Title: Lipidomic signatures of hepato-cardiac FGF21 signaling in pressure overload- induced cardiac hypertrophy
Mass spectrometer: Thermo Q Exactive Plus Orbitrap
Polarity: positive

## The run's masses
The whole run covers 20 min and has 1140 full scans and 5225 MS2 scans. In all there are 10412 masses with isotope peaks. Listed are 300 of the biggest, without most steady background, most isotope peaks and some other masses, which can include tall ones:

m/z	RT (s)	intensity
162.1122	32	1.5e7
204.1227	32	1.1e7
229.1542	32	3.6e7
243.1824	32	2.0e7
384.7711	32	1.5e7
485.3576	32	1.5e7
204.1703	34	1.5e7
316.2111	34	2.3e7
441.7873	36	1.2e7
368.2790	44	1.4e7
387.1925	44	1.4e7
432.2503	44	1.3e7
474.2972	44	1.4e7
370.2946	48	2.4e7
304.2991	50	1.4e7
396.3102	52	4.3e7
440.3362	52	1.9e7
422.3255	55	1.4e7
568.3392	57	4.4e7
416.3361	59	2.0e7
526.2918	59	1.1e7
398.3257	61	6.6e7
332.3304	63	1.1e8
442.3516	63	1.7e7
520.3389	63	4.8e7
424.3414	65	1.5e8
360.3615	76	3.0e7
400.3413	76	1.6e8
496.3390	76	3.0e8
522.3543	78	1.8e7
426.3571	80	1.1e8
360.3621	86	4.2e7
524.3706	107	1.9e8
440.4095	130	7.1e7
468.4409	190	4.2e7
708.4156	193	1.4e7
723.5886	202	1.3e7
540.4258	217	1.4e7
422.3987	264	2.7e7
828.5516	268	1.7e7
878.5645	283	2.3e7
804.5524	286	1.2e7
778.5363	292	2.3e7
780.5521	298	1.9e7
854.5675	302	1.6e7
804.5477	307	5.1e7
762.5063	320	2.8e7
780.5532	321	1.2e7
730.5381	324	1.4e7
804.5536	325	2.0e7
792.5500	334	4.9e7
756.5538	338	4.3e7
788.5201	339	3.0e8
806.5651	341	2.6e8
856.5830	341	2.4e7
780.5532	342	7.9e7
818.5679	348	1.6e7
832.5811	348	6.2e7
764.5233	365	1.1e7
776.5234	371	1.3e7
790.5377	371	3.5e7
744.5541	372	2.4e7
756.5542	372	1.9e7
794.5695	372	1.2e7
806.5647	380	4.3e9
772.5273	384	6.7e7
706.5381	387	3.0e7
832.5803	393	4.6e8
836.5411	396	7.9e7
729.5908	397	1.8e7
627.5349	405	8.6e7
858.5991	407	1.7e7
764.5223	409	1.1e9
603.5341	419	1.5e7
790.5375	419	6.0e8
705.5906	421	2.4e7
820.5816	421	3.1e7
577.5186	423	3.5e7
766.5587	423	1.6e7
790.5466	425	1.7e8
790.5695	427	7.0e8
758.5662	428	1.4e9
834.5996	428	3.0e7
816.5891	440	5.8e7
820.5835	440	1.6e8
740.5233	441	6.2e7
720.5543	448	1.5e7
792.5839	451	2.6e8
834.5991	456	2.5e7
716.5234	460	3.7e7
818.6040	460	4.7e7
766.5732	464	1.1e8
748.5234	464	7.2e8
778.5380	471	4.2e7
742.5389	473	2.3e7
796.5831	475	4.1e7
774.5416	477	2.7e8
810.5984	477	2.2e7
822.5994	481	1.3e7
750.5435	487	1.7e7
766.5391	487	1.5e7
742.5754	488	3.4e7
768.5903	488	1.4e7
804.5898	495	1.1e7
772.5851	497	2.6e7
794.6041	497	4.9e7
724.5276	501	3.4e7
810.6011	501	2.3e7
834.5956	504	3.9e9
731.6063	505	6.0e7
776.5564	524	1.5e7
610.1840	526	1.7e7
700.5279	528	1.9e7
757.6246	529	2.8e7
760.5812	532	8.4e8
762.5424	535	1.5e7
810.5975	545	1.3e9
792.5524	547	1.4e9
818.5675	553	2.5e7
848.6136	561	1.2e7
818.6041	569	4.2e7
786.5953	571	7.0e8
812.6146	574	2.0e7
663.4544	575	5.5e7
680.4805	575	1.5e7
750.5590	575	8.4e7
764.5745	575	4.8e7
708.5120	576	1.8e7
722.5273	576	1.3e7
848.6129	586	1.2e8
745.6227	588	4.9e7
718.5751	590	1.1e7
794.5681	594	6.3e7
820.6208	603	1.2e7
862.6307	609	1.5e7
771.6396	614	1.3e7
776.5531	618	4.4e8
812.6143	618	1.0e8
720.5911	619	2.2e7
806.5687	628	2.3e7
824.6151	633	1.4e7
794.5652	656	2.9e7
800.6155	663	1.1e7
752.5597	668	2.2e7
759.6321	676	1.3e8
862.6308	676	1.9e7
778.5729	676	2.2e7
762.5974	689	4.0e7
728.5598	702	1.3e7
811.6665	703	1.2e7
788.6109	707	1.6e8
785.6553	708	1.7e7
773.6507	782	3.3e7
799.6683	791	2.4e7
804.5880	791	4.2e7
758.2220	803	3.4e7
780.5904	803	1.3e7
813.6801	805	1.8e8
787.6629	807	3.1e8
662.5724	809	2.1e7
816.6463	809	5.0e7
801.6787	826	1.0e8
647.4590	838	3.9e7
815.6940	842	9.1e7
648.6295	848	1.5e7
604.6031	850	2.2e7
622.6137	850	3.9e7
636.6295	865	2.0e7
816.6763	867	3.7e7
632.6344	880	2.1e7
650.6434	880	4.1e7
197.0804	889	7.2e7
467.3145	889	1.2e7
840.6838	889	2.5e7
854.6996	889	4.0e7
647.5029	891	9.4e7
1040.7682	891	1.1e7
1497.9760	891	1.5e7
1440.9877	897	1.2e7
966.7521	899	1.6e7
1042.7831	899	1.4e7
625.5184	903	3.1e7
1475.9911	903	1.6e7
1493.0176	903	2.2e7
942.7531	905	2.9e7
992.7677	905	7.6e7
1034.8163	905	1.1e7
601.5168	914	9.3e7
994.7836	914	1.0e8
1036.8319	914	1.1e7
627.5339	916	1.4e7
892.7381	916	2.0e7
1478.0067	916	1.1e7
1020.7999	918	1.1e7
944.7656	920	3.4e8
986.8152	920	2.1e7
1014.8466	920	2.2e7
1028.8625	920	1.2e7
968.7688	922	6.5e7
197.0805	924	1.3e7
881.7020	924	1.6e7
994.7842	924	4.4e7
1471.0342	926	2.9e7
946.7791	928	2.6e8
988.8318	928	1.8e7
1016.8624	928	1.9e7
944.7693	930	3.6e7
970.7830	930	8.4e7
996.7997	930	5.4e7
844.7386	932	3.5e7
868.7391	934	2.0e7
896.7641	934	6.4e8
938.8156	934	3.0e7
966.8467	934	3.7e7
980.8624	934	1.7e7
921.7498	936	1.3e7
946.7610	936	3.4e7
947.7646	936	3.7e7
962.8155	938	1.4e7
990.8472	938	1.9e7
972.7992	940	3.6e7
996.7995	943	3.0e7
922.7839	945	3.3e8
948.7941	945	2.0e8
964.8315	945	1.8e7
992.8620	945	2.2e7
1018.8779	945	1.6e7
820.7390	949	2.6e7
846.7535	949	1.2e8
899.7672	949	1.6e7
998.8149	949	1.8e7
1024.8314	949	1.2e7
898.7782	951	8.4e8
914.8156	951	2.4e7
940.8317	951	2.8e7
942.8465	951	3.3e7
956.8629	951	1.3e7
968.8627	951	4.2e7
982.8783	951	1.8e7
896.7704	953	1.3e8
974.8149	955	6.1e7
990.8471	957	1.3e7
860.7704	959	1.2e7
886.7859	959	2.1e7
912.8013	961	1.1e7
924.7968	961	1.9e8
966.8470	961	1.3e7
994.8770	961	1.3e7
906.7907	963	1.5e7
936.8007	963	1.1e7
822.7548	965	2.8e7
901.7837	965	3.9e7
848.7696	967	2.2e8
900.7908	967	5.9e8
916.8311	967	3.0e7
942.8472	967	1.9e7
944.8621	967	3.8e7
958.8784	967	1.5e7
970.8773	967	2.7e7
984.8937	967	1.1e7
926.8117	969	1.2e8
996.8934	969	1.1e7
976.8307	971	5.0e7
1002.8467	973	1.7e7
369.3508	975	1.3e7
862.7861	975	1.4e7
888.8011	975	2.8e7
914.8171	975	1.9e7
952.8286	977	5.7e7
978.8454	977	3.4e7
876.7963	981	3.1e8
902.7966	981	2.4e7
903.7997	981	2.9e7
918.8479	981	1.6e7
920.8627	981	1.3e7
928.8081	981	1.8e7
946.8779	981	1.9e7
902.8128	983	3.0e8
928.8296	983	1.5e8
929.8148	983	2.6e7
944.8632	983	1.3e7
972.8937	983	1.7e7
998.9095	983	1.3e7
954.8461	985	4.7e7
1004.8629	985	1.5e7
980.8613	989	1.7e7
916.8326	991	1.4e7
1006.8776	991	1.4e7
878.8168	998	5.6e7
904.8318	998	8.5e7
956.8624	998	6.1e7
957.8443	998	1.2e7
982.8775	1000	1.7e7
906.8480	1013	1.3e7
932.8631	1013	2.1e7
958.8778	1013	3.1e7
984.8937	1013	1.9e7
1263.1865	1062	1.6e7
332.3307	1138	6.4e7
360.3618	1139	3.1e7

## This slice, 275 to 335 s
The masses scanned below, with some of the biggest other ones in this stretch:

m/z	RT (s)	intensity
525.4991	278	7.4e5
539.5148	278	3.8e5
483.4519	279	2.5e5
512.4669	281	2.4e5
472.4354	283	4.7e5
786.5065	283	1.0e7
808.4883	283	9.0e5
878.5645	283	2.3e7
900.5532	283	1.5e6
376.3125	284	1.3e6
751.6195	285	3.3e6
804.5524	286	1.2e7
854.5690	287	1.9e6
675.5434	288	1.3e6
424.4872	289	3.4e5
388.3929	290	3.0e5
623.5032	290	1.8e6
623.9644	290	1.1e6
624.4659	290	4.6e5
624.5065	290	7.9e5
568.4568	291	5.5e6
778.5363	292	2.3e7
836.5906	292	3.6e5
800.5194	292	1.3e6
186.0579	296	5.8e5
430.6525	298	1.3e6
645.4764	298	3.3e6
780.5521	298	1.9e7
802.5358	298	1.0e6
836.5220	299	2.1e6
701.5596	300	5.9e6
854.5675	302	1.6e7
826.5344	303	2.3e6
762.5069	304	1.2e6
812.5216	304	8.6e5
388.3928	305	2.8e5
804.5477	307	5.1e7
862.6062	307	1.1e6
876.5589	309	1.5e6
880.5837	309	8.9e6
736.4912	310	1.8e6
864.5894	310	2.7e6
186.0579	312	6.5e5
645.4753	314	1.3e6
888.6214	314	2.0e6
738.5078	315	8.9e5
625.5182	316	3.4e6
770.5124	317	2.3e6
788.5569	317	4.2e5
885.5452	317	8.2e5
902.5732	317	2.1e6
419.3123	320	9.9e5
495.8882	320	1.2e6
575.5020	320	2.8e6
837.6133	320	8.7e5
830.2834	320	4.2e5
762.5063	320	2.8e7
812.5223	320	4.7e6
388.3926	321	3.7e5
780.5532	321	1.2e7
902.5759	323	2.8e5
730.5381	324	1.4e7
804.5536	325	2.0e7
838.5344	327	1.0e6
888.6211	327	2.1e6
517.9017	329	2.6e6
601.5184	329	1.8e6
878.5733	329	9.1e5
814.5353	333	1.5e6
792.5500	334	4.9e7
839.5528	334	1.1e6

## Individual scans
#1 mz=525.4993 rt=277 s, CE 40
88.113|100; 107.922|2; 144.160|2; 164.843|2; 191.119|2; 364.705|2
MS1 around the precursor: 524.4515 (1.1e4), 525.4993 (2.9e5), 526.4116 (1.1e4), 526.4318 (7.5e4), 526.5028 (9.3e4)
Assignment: By mass alone: 88.113 C5H14N+. Ranked ion formulas (unconfirmed): C32H65N2O3+ 0.72. The first would be C32H64N2O3 as [M+H]+. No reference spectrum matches.

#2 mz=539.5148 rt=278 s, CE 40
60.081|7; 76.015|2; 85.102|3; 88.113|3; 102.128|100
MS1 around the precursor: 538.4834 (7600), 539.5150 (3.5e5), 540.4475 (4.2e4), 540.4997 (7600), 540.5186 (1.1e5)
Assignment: Ranked ion formulas (unconfirmed): C33H67N2O3+ 0.54. The first would be C33H66N2O3 as [M+H]+. Assuming C33H67N2O3+: assigned ions: 102.128 C6H16N+, 60.081 C3H10N+. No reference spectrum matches.

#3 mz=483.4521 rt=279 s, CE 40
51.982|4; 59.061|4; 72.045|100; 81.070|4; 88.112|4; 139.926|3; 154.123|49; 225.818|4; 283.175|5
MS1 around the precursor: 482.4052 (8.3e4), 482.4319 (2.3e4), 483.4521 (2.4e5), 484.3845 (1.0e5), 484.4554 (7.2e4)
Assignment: Ranked ion formulas (unconfirmed): C29H59N2O3+ 0.68. The first would be C29H58N2O3 as [M+H]+. Assuming C29H59N2O3+: assigned product ions: 154.123 C9H16NO+, 72.045 C3H6NO+, 59.061 C2H7N2+. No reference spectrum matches.

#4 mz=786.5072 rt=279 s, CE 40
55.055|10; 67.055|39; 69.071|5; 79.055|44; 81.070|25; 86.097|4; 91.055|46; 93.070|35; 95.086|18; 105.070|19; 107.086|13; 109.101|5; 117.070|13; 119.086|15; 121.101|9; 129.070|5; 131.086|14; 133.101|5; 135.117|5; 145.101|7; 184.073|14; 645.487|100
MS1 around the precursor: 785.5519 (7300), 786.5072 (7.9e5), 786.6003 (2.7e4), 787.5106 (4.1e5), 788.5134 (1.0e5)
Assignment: Composition C45H73NO8P+; not identified further. Likely class: Glycerophospholipids.
Peaks: 55.055: C4H7+; 67.055: C5H7+; 69.071: C5H9+; 79.055: C6H7+; 81.070: C6H9+; 86.097: C5H12N+; 91.055: C7H7+; 93.070: C7H9+; 95.086: C7H11+; 105.070: C8H9+; 107.086: C8H11+; 109.101: C8H13+; 117.070: C9H9+; 119.086: C9H11+; 121.101: C9H13+; 129.070: C10H9+; 131.086: C10H11+; 133.101: C10H13+; 135.117: C10H15+; 145.101: C11H13+; 184.073: C5H15NO4P+

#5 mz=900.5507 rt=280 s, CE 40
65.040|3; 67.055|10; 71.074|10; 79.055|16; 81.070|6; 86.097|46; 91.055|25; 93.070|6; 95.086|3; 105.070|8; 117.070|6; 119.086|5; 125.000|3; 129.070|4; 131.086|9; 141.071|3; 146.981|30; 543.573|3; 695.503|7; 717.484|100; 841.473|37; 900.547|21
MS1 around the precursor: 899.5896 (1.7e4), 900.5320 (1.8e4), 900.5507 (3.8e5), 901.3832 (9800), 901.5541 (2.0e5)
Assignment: Likely the lipid PC 44:12 (C52H80NO8P, [M+Na]+).
Peaks: 67.055: C5H7+; 79.055: C6H7+; 81.070: C6H9+; 86.097: C5H12N+; 91.055: C7H7+; 93.070: C7H9+; 105.070: C8H9+; 117.070: C9H9+; 119.086: C9H11+; 129.070: C10H9+; 131.086: C10H11+; 146.981: C2H5NaO4P+; 900.547: precursor

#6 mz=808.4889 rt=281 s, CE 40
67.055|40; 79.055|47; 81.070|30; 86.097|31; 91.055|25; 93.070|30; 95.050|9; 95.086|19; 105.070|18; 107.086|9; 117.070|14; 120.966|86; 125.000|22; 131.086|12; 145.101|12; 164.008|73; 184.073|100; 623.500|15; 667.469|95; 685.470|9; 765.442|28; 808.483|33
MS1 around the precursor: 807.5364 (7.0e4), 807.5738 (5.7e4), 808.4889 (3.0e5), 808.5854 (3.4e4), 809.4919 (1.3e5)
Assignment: Best ion formula, uncertain: C45H72NNaO8P+.
Peaks: 67.055: C5H7+; 79.055: C6H7+; 81.070: C6H9+; 86.097: C5H12N+; 91.055: C7H7+; 93.070: C7H9+; 95.050: C6H7O+; 95.086: C7H11+; 105.070: C8H9+; 107.086: C8H11+; 117.070: C9H9+; 131.086: C10H11+; 145.101: C11H13+; 164.008: C2H8NNaO4P+; 808.483: precursor

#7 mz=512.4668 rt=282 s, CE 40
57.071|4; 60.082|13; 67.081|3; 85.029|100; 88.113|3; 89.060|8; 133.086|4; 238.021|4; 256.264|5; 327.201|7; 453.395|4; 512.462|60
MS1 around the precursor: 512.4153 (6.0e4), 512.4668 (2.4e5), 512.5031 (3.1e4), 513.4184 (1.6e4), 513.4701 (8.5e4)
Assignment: Fragments are those of a acylcarnitine. Mass fits CAR 24:0, C31H61NO4, as [M+H]+. Branching and the place of the chain on the backbone are not determined.
Peaks: 60.082: C3H10N+; 85.029: C4H5O2+; 256.264: C16H34NO+

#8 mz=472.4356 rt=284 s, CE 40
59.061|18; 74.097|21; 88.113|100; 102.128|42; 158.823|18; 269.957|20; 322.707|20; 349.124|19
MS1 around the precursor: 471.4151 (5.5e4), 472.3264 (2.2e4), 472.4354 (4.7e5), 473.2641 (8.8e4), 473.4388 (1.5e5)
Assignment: Best ion formula, uncertain: C28H58NO4+. A better scan would help confirm this.

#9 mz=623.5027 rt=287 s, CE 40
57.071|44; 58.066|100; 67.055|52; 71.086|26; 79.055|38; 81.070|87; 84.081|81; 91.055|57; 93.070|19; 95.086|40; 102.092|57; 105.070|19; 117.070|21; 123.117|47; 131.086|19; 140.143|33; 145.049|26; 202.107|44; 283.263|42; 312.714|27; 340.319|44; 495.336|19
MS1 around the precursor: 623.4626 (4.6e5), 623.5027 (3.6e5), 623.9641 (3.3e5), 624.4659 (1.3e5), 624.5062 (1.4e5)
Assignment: By mass alone: 140.143 C9H18N+, 131.086 C10H11+, 123.117 C9H15+, 117.070 C9H9+, 105.070 C8H9+, 95.086 C7H11+, 93.070 C7H9+, 91.055 C7H7+, 84.081 C5H10N+, 81.070 C6H9+, 79.055 C6H7+, 71.086 C5H11+, 67.055 C5H7+, 58.066 C3H8N+, 57.071 C4H9+. Often a marker: 91.055 (benzyl or tropylium), 84.081 (lysine or pipecolate immonium); isomers are possible. No formula scored well. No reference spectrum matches. The spectrum may be mixed.

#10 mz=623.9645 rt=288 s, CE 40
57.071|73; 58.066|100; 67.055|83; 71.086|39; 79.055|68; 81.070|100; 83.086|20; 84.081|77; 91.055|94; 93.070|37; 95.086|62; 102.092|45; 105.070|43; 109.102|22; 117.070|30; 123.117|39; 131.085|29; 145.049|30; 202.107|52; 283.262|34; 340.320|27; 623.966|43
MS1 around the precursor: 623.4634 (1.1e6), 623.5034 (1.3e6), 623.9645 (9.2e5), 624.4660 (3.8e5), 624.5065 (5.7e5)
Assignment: By mass alone: 131.085 C10H11+, 123.117 C9H15+, 117.070 C9H9+, 109.102 C8H13+, 105.070 C8H9+, 95.086 C7H11+, 93.070 C7H9+, 91.055 C7H7+, 84.081 C5H10N+, 83.086 C6H11+, 81.070 C6H9+, 79.055 C6H7+, 71.086 C5H11+, 67.055 C5H7+, 58.066 C3H8N+, 57.071 C4H9+. Often a marker: 91.055 (benzyl or tropylium), 84.081 (lysine or pipecolate immonium); isomers are possible. No formula scored well. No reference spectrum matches. The spectrum may be mixed.

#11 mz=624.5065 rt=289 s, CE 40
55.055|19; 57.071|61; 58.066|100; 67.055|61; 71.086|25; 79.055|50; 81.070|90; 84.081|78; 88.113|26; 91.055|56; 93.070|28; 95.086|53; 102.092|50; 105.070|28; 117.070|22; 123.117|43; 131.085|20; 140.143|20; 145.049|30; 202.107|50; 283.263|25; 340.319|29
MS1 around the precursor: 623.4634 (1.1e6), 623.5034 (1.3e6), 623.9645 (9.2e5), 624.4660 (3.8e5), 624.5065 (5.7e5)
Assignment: By mass alone: 140.143 C9H18N+, 131.085 C10H11+, 123.117 C9H15+, 117.070 C9H9+, 105.070 C8H9+, 95.086 C7H11+, 93.070 C7H9+, 91.055 C7H7+, 88.113 C5H14N+, 84.081 C5H10N+, 81.070 C6H9+, 79.055 C6H7+, 71.086 C5H11+, 67.055 C5H7+, 58.066 C3H8N+, 57.071 C4H9+, 55.055 C4H7+. Often a marker: 91.055 (benzyl or tropylium), 84.081 (lysine or pipecolate immonium); isomers are possible. No formula scored well. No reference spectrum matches.

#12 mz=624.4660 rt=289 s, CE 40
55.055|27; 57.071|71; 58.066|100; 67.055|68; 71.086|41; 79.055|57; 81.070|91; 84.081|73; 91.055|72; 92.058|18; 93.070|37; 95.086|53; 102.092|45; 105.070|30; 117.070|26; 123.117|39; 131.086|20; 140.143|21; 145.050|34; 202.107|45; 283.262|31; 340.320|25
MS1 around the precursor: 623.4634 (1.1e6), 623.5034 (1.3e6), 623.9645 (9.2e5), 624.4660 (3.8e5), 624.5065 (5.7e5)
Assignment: By mass alone: 140.143 C9H18N+, 131.086 C10H11+, 123.117 C9H15+, 117.070 C9H9+, 105.070 C8H9+, 95.086 C7H11+, 93.070 C7H9+, 91.055 C7H7+, 84.081 C5H10N+, 81.070 C6H9+, 79.055 C6H7+, 71.086 C5H11+, 67.055 C5H7+, 58.066 C3H8N+, 57.071 C4H9+, 55.055 C4H7+. Often a marker: 91.055 (benzyl or tropylium), 84.081 (lysine or pipecolate immonium); isomers are possible. Ranked ion formulas (unconfirmed): C32H66NO10+ 0.28. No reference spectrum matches. The spectrum may be mixed.

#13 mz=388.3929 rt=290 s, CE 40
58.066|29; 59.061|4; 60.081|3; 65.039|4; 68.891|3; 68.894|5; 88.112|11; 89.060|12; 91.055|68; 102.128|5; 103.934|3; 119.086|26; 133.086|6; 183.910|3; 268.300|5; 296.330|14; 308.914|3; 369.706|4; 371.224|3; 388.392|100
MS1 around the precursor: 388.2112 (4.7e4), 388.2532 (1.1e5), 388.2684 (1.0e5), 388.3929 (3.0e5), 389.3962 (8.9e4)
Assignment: Likely N-Benzyldimethylstearyl ammonium, CCCCCCCCCCCCCCCCCC[N+](C)(C)Cc1ccccc1 or a close isomer (C27H50N, [M]+). Likely class: Benzene and substituted derivatives. The spectrum may be mixed.
Peaks: 58.066: C3H8N+; 60.081: C3H10N+; 65.039: C5H5+; 88.112: C5H14N+; 91.055: C7H7+; 102.128: C6H16N+; 119.086: C9H11+; 268.300: C18H38N+; 388.392: precursor

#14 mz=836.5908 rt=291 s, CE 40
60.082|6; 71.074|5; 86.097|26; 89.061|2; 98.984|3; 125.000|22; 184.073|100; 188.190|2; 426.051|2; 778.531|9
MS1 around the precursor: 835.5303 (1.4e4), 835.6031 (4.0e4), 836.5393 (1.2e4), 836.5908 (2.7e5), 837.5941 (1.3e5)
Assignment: By mass alone: 86.097 C5H12N+, 60.082 C3H10N+. No formula scored well. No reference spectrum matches.

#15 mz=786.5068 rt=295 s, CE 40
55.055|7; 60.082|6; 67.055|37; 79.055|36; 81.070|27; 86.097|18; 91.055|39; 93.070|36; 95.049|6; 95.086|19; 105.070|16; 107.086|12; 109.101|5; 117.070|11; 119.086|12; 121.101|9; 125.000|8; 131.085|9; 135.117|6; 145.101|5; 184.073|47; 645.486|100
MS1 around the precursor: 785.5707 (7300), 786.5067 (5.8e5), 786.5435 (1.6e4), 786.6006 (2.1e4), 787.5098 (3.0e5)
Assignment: Composition C45H73NO8P+; not identified further. Likely class: Glycerophospholipids.
Peaks: 55.055: C4H7+; 60.082: C3H10N+; 67.055: C5H7+; 79.055: C6H7+; 81.070: C6H9+; 86.097: C5H12N+; 91.055: C7H7+; 93.070: C7H9+; 95.049: C6H7O+; 95.086: C7H11+; 105.070: C8H9+; 107.086: C8H11+; 109.101: C8H13+; 117.070: C9H9+; 119.086: C9H11+; 121.101: C9H13+; 125.000: C2H6O4P+; 131.085: C10H11+; 135.117: C10H15+; 145.101: C11H13+; 184.073: C5H15NO4P+

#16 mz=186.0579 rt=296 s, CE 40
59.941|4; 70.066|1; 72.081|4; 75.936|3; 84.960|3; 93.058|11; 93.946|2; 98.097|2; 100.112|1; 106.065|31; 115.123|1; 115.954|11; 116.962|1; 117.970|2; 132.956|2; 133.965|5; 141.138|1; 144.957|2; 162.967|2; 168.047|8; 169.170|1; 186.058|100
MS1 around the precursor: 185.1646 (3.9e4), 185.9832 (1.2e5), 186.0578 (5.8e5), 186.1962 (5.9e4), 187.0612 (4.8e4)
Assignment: Best ion formula, uncertain: C8H12NO2S+. The call may need more than this one scan.
Peaks: 70.066: C4H8N+; 72.081: C4H10N+; 93.058: C6H7N+•; 98.097: C6H12N+ (C2O2S lost); 106.065: C7H8N+ (CH4O2S lost); 186.058: precursor

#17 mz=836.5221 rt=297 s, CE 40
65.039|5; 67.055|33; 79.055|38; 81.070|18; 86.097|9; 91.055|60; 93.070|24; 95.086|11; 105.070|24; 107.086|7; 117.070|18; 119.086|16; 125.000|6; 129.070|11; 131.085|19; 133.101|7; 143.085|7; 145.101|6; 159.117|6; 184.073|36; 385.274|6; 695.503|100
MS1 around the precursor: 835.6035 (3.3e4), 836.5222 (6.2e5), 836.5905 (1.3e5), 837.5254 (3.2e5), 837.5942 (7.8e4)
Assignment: Composition C49H75NO8P+; not identified further. Likely class: Glycerophospholipids. A better scan would help confirm this.
Peaks: 65.039: C5H5+; 67.055: C5H7+; 79.055: C6H7+; 81.070: C6H9+; 86.097: C5H12N+; 91.055: C7H7+; 93.070: C7H9+; 95.086: C7H11+; 105.070: C8H9+; 107.086: C8H11+; 117.070: C9H9+; 119.086: C9H11+; 125.000: C2H6O4P+; 129.070: C10H9+; 131.085: C10H11+; 133.101: C10H13+; 143.085: C11H11+; 145.101: C11H13+; 159.117: C12H15+; 184.073: C5H15NO4P+

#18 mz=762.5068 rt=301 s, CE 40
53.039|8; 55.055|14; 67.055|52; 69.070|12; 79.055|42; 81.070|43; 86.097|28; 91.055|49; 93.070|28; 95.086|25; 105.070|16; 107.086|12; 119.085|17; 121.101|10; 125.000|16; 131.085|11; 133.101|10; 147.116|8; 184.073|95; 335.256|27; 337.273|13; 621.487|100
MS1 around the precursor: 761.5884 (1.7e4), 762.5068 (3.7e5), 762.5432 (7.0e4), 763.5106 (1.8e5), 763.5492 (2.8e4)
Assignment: Composition C43H73NO8P+; not identified further.
Peaks: 53.039: C4H5+; 55.055: C4H7+; 67.055: C5H7+; 69.070: C5H9+; 79.055: C6H7+; 81.070: C6H9+; 86.097: C5H12N+; 91.055: C7H7+; 93.070: C7H9+; 95.086: C7H11+; 105.070: C8H9+; 107.086: C8H11+; 119.085: C9H11+; 121.101: C9H13+; 125.000: C2H6O4P+; 131.085: C10H11+; 133.101: C10H13+; 147.116: C11H15+; 184.073: C5H15NO4P+; 337.273: C21H37O3+

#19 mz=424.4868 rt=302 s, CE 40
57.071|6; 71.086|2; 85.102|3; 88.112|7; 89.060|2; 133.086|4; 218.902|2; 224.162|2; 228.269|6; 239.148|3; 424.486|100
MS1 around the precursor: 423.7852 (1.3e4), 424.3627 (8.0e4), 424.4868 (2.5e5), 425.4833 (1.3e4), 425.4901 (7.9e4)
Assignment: Composition C29H62N+; not identified further. Likely class: Organonitrogen compounds. A better scan would help confirm this.
Peaks: 57.071: C4H9+; 71.086: C5H11+; 85.102: C6H13+; 88.112: C5H14N+; 228.269: C15H34N+; 424.486: precursor
Possible structures (probability): 9% N-methyl-N-tetradecyltetradecan-1-amine, CCCCCCCCCCCCCCN(C)CCCCCCCCCCCCCC as [M+H]+; 6% butyl-didodecyl-methylazanium, CCCCCCCCCCCC[N+](C)(CCCC)CCCCCCCCCCCC as [M]+; 4% CCCCCCCCCCCCCC[N+](C)(CCCC)CCCCCCCCCC as [M]+ (in silico); 4% dimethyl-tetradecyl-tridecylazanium, CCCCCCCCCCCCCC[N+](C)(C)CCCCCCCCCCCCC as [M]+; 77% none of these

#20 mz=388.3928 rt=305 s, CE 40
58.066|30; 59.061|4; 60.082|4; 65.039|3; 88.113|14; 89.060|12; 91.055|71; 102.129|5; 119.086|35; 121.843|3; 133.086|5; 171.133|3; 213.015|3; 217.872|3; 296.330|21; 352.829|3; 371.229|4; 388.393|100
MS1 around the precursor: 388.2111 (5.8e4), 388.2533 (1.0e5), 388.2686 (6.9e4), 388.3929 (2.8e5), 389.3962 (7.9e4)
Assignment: Likely N-Benzyldimethylstearyl ammonium, CCCCCCCCCCCCCCCCCC[N+](C)(C)Cc1ccccc1 or a close isomer (C27H50N, [M]+). Likely class: Benzene and substituted derivatives. The spectrum may be mixed.
Peaks: 58.066: C3H8N+; 60.082: C3H10N+; 88.113: C5H14N+; 91.055: C7H7+; 102.129: C6H16N+; 119.086: C9H11+; 388.393: precursor

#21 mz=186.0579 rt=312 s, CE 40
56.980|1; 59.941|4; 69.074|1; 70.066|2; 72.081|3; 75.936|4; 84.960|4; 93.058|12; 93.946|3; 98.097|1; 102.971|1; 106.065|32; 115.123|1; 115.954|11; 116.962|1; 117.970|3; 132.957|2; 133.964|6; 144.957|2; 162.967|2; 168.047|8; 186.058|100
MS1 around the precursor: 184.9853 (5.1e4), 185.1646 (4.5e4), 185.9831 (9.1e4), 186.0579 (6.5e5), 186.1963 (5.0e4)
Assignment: Best ion formula, uncertain: C8H12NO2S+. The call may need more than this one scan.
Peaks: 70.066: C4H8N+; 72.081: C4H10N+; 93.058: C6H7N+•; 98.097: C6H12N+ (C2O2S lost); 106.065: C7H8N+ (CH4O2S lost); 186.058: precursor

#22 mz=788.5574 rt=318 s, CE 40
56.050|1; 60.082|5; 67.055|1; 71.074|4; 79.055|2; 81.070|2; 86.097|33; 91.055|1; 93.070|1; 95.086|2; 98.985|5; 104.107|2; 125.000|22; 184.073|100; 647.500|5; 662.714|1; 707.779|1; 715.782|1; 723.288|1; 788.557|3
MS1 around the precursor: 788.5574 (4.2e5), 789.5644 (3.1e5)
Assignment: Best ion formula, uncertain: C44H80NNaO7P+. Likely class: Glycerophospholipids.
Peaks: 60.082: C3H10N+; 86.097: C5H12N+; 788.557: precursor

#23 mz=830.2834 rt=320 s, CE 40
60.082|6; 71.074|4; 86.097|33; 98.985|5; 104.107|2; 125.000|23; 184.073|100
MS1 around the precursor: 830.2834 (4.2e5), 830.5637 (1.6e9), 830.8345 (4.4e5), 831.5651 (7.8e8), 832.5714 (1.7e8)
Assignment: By mass alone: 86.097 C5H12N+, 60.082 C3H10N+. No formula scored well. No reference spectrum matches. The spectrum may be mixed.

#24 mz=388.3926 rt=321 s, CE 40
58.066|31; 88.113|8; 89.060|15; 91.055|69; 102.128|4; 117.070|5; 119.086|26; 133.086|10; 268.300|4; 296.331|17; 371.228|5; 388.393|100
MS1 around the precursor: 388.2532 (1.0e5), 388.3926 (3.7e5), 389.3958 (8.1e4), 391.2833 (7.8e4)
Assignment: Likely N-Benzyldimethylstearyl ammonium, CCCCCCCCCCCCCCCCCC[N+](C)(C)Cc1ccccc1 or a close isomer (C27H50N, [M]+).
Peaks: 58.066: C3H8N+; 88.113: C5H14N+; 91.055: C7H7+; 102.128: C6H16N+; 117.070: C9H9+; 119.086: C9H11+; 268.300: C18H38N+; 296.331: C20H42N+ (C7H8 lost); 388.393: precursor

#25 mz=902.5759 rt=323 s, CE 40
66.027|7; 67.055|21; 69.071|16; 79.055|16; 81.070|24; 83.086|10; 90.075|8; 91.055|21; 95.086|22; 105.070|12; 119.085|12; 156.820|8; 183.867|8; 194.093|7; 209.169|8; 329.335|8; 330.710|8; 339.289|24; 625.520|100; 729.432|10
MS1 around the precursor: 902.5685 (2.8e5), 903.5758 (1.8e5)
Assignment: C47H85NO13P+; most likely C47H81O13P as [M+NH4]+. No structure assigned. Likely class: Glycerophospholipids.
Peaks: 67.055: C5H7+; 69.071: C5H9+; 79.055: C6H7+; 81.070: C6H9+; 83.086: C6H11+; 91.055: C7H7+; 95.086: C7H11+; 105.070: C8H9+; 119.085: C9H11+; 339.289: C21H39O3+

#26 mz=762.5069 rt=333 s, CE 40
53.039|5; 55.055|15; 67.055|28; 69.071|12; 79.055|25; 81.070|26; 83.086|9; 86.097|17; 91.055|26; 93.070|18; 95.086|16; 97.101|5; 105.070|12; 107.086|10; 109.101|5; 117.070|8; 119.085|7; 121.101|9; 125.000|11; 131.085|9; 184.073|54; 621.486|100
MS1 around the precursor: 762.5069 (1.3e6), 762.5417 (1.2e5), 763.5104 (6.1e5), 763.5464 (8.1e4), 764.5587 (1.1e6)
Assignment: Composition C43H73NO8P+; not identified further. Likely class: Glycerophospholipids.
Peaks: 53.039: C4H5+; 55.055: C4H7+; 67.055: C5H7+; 69.071: C5H9+; 79.055: C6H7+; 81.070: C6H9+; 83.086: C6H11+; 86.097: C5H12N+; 91.055: C7H7+; 93.070: C7H9+; 95.086: C7H11+; 97.101: C7H13+; 105.070: C8H9+; 107.086: C8H11+; 109.101: C8H13+; 117.070: C9H9+; 119.085: C9H11+; 121.101: C9H13+; 125.000: C2H6O4P+; 131.085: C10H11+; 184.073: C5H15NO4P+

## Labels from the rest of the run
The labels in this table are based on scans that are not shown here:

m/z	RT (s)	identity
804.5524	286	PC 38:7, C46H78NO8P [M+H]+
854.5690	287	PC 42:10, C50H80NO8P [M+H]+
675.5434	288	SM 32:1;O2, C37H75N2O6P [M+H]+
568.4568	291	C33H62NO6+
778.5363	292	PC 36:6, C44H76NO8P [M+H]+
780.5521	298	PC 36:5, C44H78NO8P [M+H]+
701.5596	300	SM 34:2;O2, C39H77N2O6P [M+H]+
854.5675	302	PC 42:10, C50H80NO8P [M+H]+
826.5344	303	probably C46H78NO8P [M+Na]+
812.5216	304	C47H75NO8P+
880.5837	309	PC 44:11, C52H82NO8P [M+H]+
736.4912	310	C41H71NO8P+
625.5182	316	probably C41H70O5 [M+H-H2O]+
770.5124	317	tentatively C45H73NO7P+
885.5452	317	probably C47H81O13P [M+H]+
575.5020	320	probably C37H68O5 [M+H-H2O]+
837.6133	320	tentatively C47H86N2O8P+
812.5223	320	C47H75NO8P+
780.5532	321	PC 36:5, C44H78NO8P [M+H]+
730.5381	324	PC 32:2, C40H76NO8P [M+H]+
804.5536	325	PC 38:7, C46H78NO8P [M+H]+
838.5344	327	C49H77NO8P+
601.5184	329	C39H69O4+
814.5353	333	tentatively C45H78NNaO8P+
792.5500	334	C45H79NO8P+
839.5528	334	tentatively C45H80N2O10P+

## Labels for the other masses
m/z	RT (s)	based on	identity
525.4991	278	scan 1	no label
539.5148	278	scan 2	no label
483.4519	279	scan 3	no label
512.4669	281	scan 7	CAR 24:0, C31H61NO4 [M+H]+
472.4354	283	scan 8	tentatively C28H58NO4+
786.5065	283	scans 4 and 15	C45H73NO8P+
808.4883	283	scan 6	tentatively C45H72NNaO8P+
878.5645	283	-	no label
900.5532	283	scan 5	likely PC 44:12, C52H80NO8P [M+Na]+
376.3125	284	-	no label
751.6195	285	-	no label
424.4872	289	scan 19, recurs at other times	probably C29H62N+ (perhaps background, or a peak's tail)
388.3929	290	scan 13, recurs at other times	likely N-Benzyldimethylstearyl ammonium or an isomer, C27H50N [M]+ (the spectrum may be mixed), usually a lab contaminant (perhaps background, or a peak's tail)
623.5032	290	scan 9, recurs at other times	no label (perhaps background, or a peak's tail)
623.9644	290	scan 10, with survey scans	probably an isotope peak of 623.4632
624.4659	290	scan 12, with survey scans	probably an isotope peak of 623.4632
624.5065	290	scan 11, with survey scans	probably an isotope peak of 623.5032
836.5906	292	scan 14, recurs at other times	no label (perhaps background, or a peak's tail)
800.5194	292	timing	probably [M+Na]+ of the molecule that gives 778.5363 (PC 36:6)
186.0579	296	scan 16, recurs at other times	tentatively C8H12NO2S+ (perhaps background, or a peak's tail)
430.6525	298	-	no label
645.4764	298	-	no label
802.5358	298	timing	probably [M+Na]+ of the molecule that gives 780.5521 (PC 36:5)
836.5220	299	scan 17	probably C49H75NO8P+
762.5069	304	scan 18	C43H73NO8P+
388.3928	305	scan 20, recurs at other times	likely N-Benzyldimethylstearyl ammonium or an isomer, C27H50N [M]+ (the spectrum may be mixed), usually a lab contaminant (perhaps background, or a peak's tail)
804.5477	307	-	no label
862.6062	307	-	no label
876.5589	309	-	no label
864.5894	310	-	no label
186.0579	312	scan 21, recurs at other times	tentatively C8H12NO2S+ (perhaps background, or a peak's tail)
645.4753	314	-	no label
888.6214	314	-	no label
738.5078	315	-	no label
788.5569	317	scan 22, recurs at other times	tentatively C44H80NNaO7P+ (perhaps background, or a peak's tail)
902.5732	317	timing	probably [M+NH4]+ of the molecule that gives 885.5452 (C47H81O13P)
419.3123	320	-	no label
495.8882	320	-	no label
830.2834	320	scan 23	no label
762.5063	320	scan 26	C43H73NO8P+
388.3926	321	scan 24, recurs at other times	likely N-Benzyldimethylstearyl ammonium or an isomer, C27H50N [M]+, usually a lab contaminant (perhaps background, or a peak's tail)
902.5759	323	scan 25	probably C47H81O13P [M+NH4]+
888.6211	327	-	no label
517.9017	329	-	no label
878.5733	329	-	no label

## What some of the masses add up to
- At 292 s, 2 masses probably come from one molecule, PC 36:6 (C44H76NO8P): 778.5363 [M+H]+ and 800.5194 [M+Na]+.
- At 298 s, 2 masses probably come from one molecule, PC 36:5 (C44H78NO8P): 780.5521 [M+H]+ and 802.5358 [M+Na]+.
- At 317 s, 2 masses probably come from one molecule, C47H81O13P: 885.5452 [M+H]+ and 902.5732 [M+NH4]+.